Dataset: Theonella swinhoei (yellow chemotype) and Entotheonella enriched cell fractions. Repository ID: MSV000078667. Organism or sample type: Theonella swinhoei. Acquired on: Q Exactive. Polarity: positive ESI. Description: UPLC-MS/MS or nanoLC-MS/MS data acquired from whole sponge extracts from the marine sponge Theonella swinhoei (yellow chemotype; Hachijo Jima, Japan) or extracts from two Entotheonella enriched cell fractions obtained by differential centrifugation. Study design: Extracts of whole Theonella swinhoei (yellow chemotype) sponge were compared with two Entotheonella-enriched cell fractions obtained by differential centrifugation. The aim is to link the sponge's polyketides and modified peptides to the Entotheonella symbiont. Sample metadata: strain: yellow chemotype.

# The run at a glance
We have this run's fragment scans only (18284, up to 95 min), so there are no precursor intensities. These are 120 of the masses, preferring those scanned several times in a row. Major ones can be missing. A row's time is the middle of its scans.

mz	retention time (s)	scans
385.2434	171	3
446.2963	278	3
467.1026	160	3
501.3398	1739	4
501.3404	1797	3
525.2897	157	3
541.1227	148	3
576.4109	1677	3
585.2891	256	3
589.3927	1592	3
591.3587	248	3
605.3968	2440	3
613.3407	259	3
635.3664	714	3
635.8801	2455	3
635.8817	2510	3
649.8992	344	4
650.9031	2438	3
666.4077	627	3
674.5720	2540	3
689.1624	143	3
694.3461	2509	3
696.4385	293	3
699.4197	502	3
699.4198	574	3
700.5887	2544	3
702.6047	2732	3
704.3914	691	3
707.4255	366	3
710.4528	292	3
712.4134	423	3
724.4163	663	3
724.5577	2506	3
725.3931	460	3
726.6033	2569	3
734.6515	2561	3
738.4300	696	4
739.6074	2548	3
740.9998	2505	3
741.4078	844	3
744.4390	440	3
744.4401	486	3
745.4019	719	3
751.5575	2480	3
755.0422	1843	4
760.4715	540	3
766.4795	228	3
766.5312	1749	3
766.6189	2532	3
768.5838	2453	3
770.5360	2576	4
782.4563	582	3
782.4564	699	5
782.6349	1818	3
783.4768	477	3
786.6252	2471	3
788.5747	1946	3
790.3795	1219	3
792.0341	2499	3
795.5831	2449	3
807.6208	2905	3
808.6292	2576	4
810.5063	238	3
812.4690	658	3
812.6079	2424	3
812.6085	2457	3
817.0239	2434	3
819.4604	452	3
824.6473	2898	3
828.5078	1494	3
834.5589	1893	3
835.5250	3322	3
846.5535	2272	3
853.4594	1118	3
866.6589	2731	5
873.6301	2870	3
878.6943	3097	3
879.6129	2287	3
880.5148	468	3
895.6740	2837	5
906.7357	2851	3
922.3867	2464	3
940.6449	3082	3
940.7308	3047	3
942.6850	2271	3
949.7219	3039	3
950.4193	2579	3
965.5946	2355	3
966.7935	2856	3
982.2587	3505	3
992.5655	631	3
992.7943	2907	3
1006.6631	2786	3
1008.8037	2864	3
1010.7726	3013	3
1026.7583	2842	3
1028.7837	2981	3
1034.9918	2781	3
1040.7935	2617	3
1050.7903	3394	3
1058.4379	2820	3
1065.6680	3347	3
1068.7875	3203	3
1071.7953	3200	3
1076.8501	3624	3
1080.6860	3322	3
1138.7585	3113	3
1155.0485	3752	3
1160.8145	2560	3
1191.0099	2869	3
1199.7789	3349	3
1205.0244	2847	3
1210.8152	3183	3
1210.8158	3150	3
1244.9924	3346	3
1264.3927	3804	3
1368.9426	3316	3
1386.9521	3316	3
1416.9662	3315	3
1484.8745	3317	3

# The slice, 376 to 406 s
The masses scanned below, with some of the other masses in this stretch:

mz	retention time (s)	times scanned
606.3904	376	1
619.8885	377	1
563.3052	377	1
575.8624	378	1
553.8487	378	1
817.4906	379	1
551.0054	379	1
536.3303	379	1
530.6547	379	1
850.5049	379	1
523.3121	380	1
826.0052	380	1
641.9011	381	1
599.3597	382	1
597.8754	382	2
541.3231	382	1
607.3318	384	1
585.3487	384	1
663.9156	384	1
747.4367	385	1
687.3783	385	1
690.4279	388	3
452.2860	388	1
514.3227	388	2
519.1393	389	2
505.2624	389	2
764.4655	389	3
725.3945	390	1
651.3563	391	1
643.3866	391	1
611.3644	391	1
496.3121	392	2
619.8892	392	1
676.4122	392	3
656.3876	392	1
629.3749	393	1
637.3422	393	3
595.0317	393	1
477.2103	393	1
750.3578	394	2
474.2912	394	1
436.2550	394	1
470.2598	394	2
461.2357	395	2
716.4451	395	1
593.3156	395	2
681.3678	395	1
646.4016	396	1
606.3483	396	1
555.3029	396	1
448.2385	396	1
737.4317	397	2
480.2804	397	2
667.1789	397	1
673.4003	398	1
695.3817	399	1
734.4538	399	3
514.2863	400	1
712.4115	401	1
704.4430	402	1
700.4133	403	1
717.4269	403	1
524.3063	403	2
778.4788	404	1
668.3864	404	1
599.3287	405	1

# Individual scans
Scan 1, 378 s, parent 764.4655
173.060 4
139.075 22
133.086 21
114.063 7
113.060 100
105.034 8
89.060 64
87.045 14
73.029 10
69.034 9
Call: Tentatively C=C(C)C(=O)OCCOCCOCCOCCOCCOCCOCCOCCOCCOCCOCCOCCOCCOCCOCCO or a related isomer (C34H66O17, [M+NH4]+).
Peaks: 139.075 C8H11O2+; 113.060 C6H9O2+; 105.034 C7H5O+; 89.060 C4H9O2+; 87.045 C4H7O2+; 73.029 C3H5O2+; 69.034 C4H5O+
Possible structures for C34H66O17 [M+NH4]+ (probability): 0.46 C=C(C)C(=O)OCCOCCOCCOCCOCCOCCOCCOCCOCCOCCOCCOCCOCCOCCOCCO; 0.54 not listed

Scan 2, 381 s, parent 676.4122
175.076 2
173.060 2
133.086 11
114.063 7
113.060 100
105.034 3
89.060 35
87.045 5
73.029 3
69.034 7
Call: Ion C30H62NO15+, likely [M+NH4]+ of C30H58O15; structure open.
Peaks: 113.060 C6H9O2+; 89.060 C4H9O2+; 87.045 C4H7O2+; 69.034 C4H5O+
Possible structures for C30H58O15 [M+NH4]+ (probability): 0.60 C=C(C)C(=O)OCCOCCOCCOCCOCCOCCOCCOCCOCCOCCOCCOCCOCCO; 0.40 not listed

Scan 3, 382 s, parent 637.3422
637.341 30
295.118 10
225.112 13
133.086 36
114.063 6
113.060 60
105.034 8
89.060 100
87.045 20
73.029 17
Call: Tentatively C=C(C)C(=O)OCCOCCOCCOCCOCCOCCOCCOCCOCCOCCOCCOCCO (C28H54O14, [M+Na]+). This ion alone may not settle the call.
Peaks: 637.341 C28H54NaO14+ (precursor); 113.060 C6H9O2+; 105.034 C7H5O+; 89.060 C4H9O2+; 87.045 C4H7O2+; 73.029 C3H5O2+

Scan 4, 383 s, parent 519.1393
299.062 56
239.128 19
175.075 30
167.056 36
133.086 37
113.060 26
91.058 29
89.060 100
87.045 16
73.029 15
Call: Likely metal adduct ion.

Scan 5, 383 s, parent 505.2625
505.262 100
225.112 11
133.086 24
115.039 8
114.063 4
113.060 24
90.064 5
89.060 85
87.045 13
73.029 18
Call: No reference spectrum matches. Ranked ion formulas (unconfirmed): C24H41O11+, score 0.29; C22H42NaO11+, score 0.09. By mass alone: 89.060 C4H9O2+, 87.045 C4H7O2+, 73.029 C3H5O2+. Often a marker: 89.060 (polyethylene glycol unit); isomers are possible.

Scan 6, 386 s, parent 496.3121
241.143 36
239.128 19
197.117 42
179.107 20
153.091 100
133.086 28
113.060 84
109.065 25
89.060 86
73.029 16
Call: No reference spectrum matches. Formula: undetermined. By mass alone: 89.060 C4H9O2+, 73.029 C3H5O2+. Often a marker: 89.060 (polyethylene glycol unit); isomers are possible.

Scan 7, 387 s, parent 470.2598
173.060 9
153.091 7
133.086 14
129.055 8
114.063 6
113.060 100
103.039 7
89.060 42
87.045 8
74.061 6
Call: Ion C20H40NO11+, likely [M+NH4]+ of C20H36O11; structure open.
Peaks: 153.091 C9H13O2+; 129.055 C6H9O3+; 113.060 C6H9O2+; 103.039 C4H7O3+; 89.060 C4H9O2+; 87.045 C4H7O2+
Possible structures for C20H36O11 [M+NH4]+ (probability): 0.23 C=C(C)C(=O)OCCOCCOCCOCCOCCOCCOCCOCC(=O)O; 0.05 C=C(C)C(=O)OCCOC(=O)COCCOCCOCCOCCOCCOCCO (in silico); 0.72 not listed

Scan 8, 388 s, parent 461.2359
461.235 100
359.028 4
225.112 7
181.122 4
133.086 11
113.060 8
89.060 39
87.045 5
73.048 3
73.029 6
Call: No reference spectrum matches. Formula: undetermined. By mass alone: 89.060 C4H9O2+, 87.045 C4H7O2+, 73.029 C3H5O2+. Often a marker: 89.060 (polyethylene glycol unit); isomers are possible.

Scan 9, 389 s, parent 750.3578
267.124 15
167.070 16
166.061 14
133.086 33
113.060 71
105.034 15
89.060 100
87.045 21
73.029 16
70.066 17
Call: Best ion formula, uncertain: C36H48N9O9+. A better scan would help confirm this.
Peaks: 167.070 C9H11O3+; 113.060 C6H9O2+; 105.034 C7H5O+; 87.045 C4H7O2+; 73.029 C3H5O2+; 70.066 C4H8N+

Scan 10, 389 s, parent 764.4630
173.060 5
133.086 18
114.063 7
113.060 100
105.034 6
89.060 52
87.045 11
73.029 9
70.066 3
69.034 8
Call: Tentatively C=C(C)C(=O)OCCOCCOCCOCCOCCOCCOCCOCCOCCOCCOCCOCCOCCOCCOCCO or a related isomer (C34H66O17, [M+NH4]+).
Peaks: 113.060 C6H9O2+; 105.034 C7H5O+; 89.060 C4H9O2+; 87.045 C4H7O2+; 73.029 C3H5O2+; 69.034 C4H5O+
Possible structures for C34H66O17 [M+NH4]+ (probability): 0.47 C=C(C)C(=O)OCCOCCOCCOCCOCCOCCOCCOCCOCCOCCOCCOCCOCCOCCOCCO; 0.53 not listed

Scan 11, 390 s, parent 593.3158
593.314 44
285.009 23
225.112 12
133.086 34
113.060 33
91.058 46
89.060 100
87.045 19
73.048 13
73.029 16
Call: Tentatively C=C(C)C(=O)OCCOCCOCCOCCOCCOCCOCCOCCOCCOCCOCCO (C26H50O13, [M+Na]+). This ion alone may not settle the call.
Peaks: 593.314 C26H50NaO13+ (precursor); 113.060 C6H9O2+; 89.060 C4H9O2+; 87.045 C4H7O2+; 73.029 C3H5O2+

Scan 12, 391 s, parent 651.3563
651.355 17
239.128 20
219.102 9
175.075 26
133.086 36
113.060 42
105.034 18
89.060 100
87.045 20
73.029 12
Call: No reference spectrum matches. Ranked ion formulas (unconfirmed): C31H55O14+, score 0.14. By mass alone: 89.060 C4H9O2+, 87.045 C4H7O2+, 73.029 C3H5O2+. Often a marker: 89.060 (polyethylene glycol unit); isomers are possible.

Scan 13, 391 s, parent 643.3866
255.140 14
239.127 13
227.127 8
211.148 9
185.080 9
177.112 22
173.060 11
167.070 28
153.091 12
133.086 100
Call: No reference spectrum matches. Ranked ion formulas (unconfirmed): C30H59O14+, score 0.12; C37H55O9+, score 0.10.

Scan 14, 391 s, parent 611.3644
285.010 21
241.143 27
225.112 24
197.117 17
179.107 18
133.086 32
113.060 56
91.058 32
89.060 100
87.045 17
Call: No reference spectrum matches. Formula: undetermined. By mass alone: 89.060 C4H9O2+, 87.045 C4H7O2+. Often a marker: 89.060 (polyethylene glycol unit); isomers are possible.

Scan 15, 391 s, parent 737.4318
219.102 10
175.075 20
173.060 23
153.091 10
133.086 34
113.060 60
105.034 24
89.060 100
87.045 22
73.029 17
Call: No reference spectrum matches. Ranked ion formulas (unconfirmed): C36H65O15+, score 0.13. By mass alone: 89.060 C4H9O2+, 87.045 C4H7O2+, 73.029 C3H5O2+. Often a marker: 89.060 (polyethylene glycol unit); isomers are possible.

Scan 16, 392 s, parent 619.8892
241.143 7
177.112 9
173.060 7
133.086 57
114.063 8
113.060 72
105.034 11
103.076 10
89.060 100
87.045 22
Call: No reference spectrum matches. Formula: undetermined. By mass alone: 89.060 C4H9O2+, 87.045 C4H7O2+. Often a marker: 89.060 (polyethylene glycol unit); isomers are possible.

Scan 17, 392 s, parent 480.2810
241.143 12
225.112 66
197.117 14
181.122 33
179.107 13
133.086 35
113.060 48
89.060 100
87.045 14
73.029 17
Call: Best ion formula, uncertain: C22H42NO10+.
Peaks: 241.143 C13H21O4+; 225.112 C12H17O4+; 197.117 C11H17O3+; 181.122 C11H17O2+; 179.107 C11H15O2+; 113.060 C6H9O2+; 89.060 C4H9O2+; 87.045 C4H7O2+; 73.029 C3H5O2+

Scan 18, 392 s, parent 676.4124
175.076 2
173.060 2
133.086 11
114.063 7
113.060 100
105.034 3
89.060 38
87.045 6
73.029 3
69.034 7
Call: Ion C30H62NO15+, likely [M+NH4]+ of C30H58O15; structure open.
Peaks: 113.060 C6H9O2+; 89.060 C4H9O2+; 87.045 C4H7O2+; 69.034 C4H5O+
Possible structures for C30H58O15 [M+NH4]+ (probability): 0.60 C=C(C)C(=O)OCCOCCOCCOCCOCCOCCOCCOCCOCCOCCOCCOCCOCCO; 0.40 not listed

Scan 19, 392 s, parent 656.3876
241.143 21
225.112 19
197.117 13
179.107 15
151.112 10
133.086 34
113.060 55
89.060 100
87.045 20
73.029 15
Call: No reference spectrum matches. Ranked ion formulas (unconfirmed): C30H58NO14+, score 0.12. By mass alone: 89.060 C4H9O2+, 87.045 C4H7O2+, 73.029 C3H5O2+. Often a marker: 89.060 (polyethylene glycol unit); isomers are possible.

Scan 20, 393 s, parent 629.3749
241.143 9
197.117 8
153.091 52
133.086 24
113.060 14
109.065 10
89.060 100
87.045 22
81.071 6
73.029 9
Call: Best ion formula, uncertain: C29H57O14+. The call may need more than this one scan.
Peaks: 241.143 C13H21O4+; 197.117 C11H17O3+; 153.091 C9H13O2+; 113.060 C6H9O2+; 109.065 C7H9O+; 89.060 C4H9O2+; 87.045 C4H7O2+; 81.071 C6H9+; 73.029 C3H5O2+

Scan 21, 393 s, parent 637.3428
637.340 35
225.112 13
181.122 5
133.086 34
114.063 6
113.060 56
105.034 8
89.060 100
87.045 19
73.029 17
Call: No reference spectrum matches. Ranked ion formulas (unconfirmed): C30H53O14+, score 0.19. By mass alone: 89.060 C4H9O2+, 87.045 C4H7O2+, 73.029 C3H5O2+. Often a marker: 89.060 (polyethylene glycol unit); isomers are possible.

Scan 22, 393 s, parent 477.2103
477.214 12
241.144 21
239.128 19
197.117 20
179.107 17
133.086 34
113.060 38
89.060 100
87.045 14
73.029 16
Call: Best ion formula, uncertain: C20H38NaO9S+. The call may need more than this one scan.
Peaks: 477.214 C20H38NaO9S+ (precursor); 113.060 C6H9O2+; 89.060 C4H9O2+; 87.045 C4H7O2+; 73.029 C3H5O2+

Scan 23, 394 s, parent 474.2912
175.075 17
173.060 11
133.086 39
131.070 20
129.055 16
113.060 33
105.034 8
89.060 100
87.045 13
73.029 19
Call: Ion C20H44NO11+, likely [M+NH4]+ of C20H40O11; structure open.
Peaks: 175.075 C11H11O2+; 131.070 C6H11O3+; 129.055 C6H9O3+; 113.060 C6H9O2+; 105.034 C7H5O+; 89.060 C4H9O2+; 87.045 C4H7O2+; 73.029 C3H5O2+
Possible structures for C20H40O11 [M+NH4]+ (probability): 0.07 O=C(O)CCCOCCOCCOCCOCCOCCOCCOCCOCCO (in silico); 0.06 COC(=O)CCOCCOCCOCCOCCOCCOCCOCCOCCO; 0.87 not listed

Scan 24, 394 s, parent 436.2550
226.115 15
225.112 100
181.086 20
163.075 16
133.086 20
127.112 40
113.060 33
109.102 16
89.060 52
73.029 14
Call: Ion C20H38NO9+, likely [M+NH4]+ of C20H34O9; structure open.
Peaks: 225.112 C12H17O4+; 181.086 C10H13O3+; 163.075 C10H11O2+; 127.112 C8H15O+; 113.060 C6H9O2+; 109.102 C8H13+; 89.060 C4H9O2+; 73.029 C3H5O2+

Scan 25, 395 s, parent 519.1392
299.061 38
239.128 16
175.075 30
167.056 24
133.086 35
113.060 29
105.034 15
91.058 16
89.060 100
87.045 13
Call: Likely metal adduct ion.

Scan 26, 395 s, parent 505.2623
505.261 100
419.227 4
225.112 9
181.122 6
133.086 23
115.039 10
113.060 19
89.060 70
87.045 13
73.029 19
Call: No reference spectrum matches. Ranked ion formulas (unconfirmed): C24H41O11+, score 0.26; C28H41O6S+, score 0.12; C22H42NaO11+, score 0.09. By mass alone: 89.060 C4H9O2+, 87.045 C4H7O2+, 73.029 C3H5O2+. Often a marker: 89.060 (polyethylene glycol unit); isomers are possible.

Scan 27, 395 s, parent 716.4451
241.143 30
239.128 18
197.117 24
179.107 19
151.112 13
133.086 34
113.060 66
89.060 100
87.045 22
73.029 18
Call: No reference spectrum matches. Formula: undetermined. By mass alone: 89.060 C4H9O2+, 87.045 C4H7O2+, 73.029 C3H5O2+. Often a marker: 89.060 (polyethylene glycol unit); isomers are possible.

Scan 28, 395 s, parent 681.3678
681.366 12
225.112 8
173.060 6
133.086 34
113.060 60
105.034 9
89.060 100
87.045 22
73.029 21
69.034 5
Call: Tentatively C=C(C)C(=O)OCCOCCOCCOCCOCCOCCOCCOCCOCCOCCOCCOCCOCCO (C30H58O15, [M+Na]+). This ion alone may not settle the call.
Peaks: 681.366 C30H58NaO15+ (precursor); 113.060 C6H9O2+; 105.034 C7H5O+; 89.060 C4H9O2+; 87.045 C4H7O2+; 73.029 C3H5O2+; 69.034 C4H5O+

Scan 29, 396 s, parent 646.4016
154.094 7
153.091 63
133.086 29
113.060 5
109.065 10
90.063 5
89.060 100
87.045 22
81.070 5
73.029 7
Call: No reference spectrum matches. Formula: undetermined. By mass alone: 89.060 C4H9O2+, 87.045 C4H7O2+, 81.070 C6H9+, 73.029 C3H5O2+. Often a marker: 89.060 (polyethylene glycol unit); isomers are possible.

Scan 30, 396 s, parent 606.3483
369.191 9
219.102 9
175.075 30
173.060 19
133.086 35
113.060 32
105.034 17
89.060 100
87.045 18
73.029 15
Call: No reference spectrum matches. Ranked ion formulas (unconfirmed): C29H52NO12+, score 0.12. By mass alone: 89.060 C4H9O2+, 87.045 C4H7O2+, 73.029 C3H5O2+. Often a marker: 89.060 (polyethylene glycol unit); isomers are possible.

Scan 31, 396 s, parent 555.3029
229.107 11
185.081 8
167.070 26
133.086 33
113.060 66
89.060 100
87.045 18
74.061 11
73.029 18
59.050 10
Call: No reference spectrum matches. Formula: undetermined. By mass alone: 89.060 C4H9O2+, 87.045 C4H7O2+, 74.061 C3H8NO+, 73.029 C3H5O2+, 59.050 C3H7O+. Often a marker: 89.060 (polyethylene glycol unit); isomers are possible.

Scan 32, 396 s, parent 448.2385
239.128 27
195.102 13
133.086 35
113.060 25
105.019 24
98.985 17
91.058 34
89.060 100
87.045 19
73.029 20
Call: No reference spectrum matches. Formula: undetermined. By mass alone: 105.019 C3H5O4+, 89.060 C4H9O2+, 87.045 C4H7O2+, 73.029 C3H5O2+. Often a marker: 89.060 (polyethylene glycol unit); isomers are possible.

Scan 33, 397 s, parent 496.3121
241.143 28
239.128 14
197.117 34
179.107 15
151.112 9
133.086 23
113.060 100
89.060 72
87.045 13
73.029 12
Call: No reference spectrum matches. Ranked ion formulas (unconfirmed): C23H46NO10+, score 0.47. By mass alone: 89.060 C4H9O2+, 87.045 C4H7O2+, 73.029 C3H5O2+. Often a marker: 89.060 (polyethylene glycol unit); isomers are possible.

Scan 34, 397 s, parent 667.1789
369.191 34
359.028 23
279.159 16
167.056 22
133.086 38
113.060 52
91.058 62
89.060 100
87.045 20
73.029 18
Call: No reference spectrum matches. Formula: undetermined. By mass alone: 89.060 C4H9O2+, 87.045 C4H7O2+, 73.029 C3H5O2+. Often a marker: 89.060 (polyethylene glycol unit); isomers are possible.

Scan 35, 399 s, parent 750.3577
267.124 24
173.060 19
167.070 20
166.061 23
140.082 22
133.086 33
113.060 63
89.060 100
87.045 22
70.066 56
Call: Best ion formula, uncertain: C36H48N9O9+. A better scan would help confirm this.
Peaks: 167.070 C9H11O3+; 140.082 C6H10N3O+; 113.060 C6H9O2+; 87.045 C4H7O2+; 70.066 C4H8N+

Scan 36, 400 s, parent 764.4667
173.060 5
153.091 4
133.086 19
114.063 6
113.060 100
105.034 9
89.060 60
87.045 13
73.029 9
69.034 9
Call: Tentatively C=C(C)C(=O)OCCOCCOCCOCCOCCOCCOCCOCCOCCOCCOCCOCCOCCOCCOCCO or a related isomer (C34H66O17, [M+NH4]+).
Peaks: 153.091 C9H13O2+; 113.060 C6H9O2+; 105.034 C7H5O+; 89.060 C4H9O2+; 87.045 C4H7O2+; 73.029 C3H5O2+; 69.034 C4H5O+
Possible structures for C34H66O17 [M+NH4]+ (probability): 0.47 C=C(C)C(=O)OCCOCCOCCOCCOCCOCCOCCOCCOCCOCCOCCOCCOCCOCCOCCO; 0.53 not listed

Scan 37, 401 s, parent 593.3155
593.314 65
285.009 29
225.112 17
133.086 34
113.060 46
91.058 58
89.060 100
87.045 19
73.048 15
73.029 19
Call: Best ion formula, uncertain: C26H50NaO13+. This ion alone may not settle the call.
Peaks: 593.314 C26H50NaO13+ (precursor); 113.060 C6H9O2+; 89.060 C4H9O2+; 87.045 C4H7O2+; 73.029 C3H5O2+

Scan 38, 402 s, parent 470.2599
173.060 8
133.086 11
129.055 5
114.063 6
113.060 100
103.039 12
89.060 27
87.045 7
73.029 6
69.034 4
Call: Ion C20H40NO11+, likely [M+NH4]+ of C20H36O11; structure open.
Peaks: 129.055 C6H9O3+; 113.060 C6H9O2+; 103.039 C4H7O3+; 89.060 C4H9O2+; 87.045 C4H7O2+; 73.029 C3H5O2+
Possible structures for C20H36O11 [M+NH4]+ (probability): 0.23 C=C(C)C(=O)OCCOCCOCCOCCOCCOCCOCCOCC(=O)O; 0.05 C=C(C)C(=O)OCCOC(=O)COCCOCCOCCOCCOCCOCCO (in silico); 0.72 not listed

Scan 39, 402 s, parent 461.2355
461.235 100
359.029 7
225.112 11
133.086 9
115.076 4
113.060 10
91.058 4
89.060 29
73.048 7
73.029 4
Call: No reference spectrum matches. Formula: undetermined. By mass alone: 89.060 C4H9O2+, 73.029 C3H5O2+. Often a marker: 89.060 (polyethylene glycol unit); isomers are possible.

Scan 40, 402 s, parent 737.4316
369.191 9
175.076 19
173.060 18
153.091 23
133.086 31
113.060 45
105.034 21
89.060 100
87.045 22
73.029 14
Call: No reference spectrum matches. Ranked ion formulas (unconfirmed): C36H65O15+, score 0.14. By mass alone: 89.060 C4H9O2+, 87.045 C4H7O2+, 73.029 C3H5O2+. Often a marker: 89.060 (polyethylene glycol unit); isomers are possible.

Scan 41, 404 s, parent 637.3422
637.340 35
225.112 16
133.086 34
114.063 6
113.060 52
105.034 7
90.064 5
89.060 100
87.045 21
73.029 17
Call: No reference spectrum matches. Ranked ion formulas (unconfirmed): C30H53O14+, score 0.18. By mass alone: 89.060 C4H9O2+, 87.045 C4H7O2+, 73.029 C3H5O2+. Often a marker: 89.060 (polyethylene glycol unit); isomers are possible.

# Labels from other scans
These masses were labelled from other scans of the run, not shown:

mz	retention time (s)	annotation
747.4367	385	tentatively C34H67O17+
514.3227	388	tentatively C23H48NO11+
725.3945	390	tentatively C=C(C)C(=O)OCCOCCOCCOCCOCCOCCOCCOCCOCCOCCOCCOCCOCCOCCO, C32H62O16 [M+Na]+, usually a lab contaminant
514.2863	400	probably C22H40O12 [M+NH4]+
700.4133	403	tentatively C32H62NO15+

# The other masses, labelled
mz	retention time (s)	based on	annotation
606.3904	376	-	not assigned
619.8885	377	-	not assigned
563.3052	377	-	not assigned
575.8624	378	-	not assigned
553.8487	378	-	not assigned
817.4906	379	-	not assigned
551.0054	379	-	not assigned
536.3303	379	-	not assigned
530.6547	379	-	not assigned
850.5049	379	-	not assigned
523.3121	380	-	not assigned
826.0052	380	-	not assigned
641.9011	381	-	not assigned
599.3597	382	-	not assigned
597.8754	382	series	likely an ethoxylated polymer, one of a series 44.026 Da apart in neutral mass
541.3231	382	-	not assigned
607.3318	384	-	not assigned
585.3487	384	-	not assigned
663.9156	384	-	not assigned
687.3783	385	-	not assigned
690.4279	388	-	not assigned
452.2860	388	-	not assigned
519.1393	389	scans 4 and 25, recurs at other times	probably a metal adduct ion (perhaps background, or a peak's tail)
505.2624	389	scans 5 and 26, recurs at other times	not assigned (perhaps background, or a peak's tail)
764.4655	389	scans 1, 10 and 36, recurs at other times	tentatively C=C(C)C(=O)OCCOCCOCCOCCOCCOCCOCCOCCOCCOCCOCCOCCOCCOCCOCCO or an isomer, C34H66O17 [M+NH4]+, usually a lab contaminant (perhaps background, or a peak's tail)
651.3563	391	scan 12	not assigned
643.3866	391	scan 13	not assigned
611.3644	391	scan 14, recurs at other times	not assigned (perhaps background, or a peak's tail)
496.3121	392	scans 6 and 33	not assigned
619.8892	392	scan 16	not assigned
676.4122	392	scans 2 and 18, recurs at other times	probably C30H58O15 [M+NH4]+ (perhaps background, or a peak's tail)
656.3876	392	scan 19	not assigned
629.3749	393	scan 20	tentatively C29H57O14+
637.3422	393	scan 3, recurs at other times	tentatively C=C(C)C(=O)OCCOCCOCCOCCOCCOCCOCCOCCOCCOCCOCCOCCO, C28H54O14 [M+Na]+, usually a lab contaminant (perhaps background, or a peak's tail)
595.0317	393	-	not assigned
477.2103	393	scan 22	tentatively C20H38NaO9S+
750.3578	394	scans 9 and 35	tentatively C36H48N9O9+
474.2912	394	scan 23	probably C20H40O11 [M+NH4]+
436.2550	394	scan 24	probably C20H34O9 [M+NH4]+
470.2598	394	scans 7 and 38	probably C20H36O11 [M+NH4]+
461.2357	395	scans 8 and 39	not assigned
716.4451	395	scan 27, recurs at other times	not assigned (perhaps background, or a peak's tail)
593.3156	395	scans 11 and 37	tentatively C=C(C)C(=O)OCCOCCOCCOCCOCCOCCOCCOCCOCCOCCOCCO, C26H50O13 [M+Na]+, usually a lab contaminant
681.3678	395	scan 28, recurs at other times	tentatively C=C(C)C(=O)OCCOCCOCCOCCOCCOCCOCCOCCOCCOCCOCCOCCOCCO, C30H58O15 [M+Na]+, usually a lab contaminant (perhaps background, or a peak's tail)
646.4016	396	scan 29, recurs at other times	not assigned (perhaps background, or a peak's tail)
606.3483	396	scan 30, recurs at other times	not assigned (perhaps background, or a peak's tail)
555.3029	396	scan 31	not assigned
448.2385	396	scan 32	not assigned
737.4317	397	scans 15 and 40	not assigned
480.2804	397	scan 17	tentatively C22H42NO10+, in a PEG-type series, so probably a contaminant
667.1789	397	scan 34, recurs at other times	not assigned (perhaps background, or a peak's tail)
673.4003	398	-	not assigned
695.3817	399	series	likely an ethoxylated polymer, one of a series 44.026 Da apart in neutral mass
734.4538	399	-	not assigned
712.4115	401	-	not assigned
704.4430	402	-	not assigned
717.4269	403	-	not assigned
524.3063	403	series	likely an ethoxylated polymer, one of a series 44.026 Da apart in neutral mass
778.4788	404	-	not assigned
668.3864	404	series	likely an ethoxylated polymer, one of a series 44.026 Da apart in neutral mass
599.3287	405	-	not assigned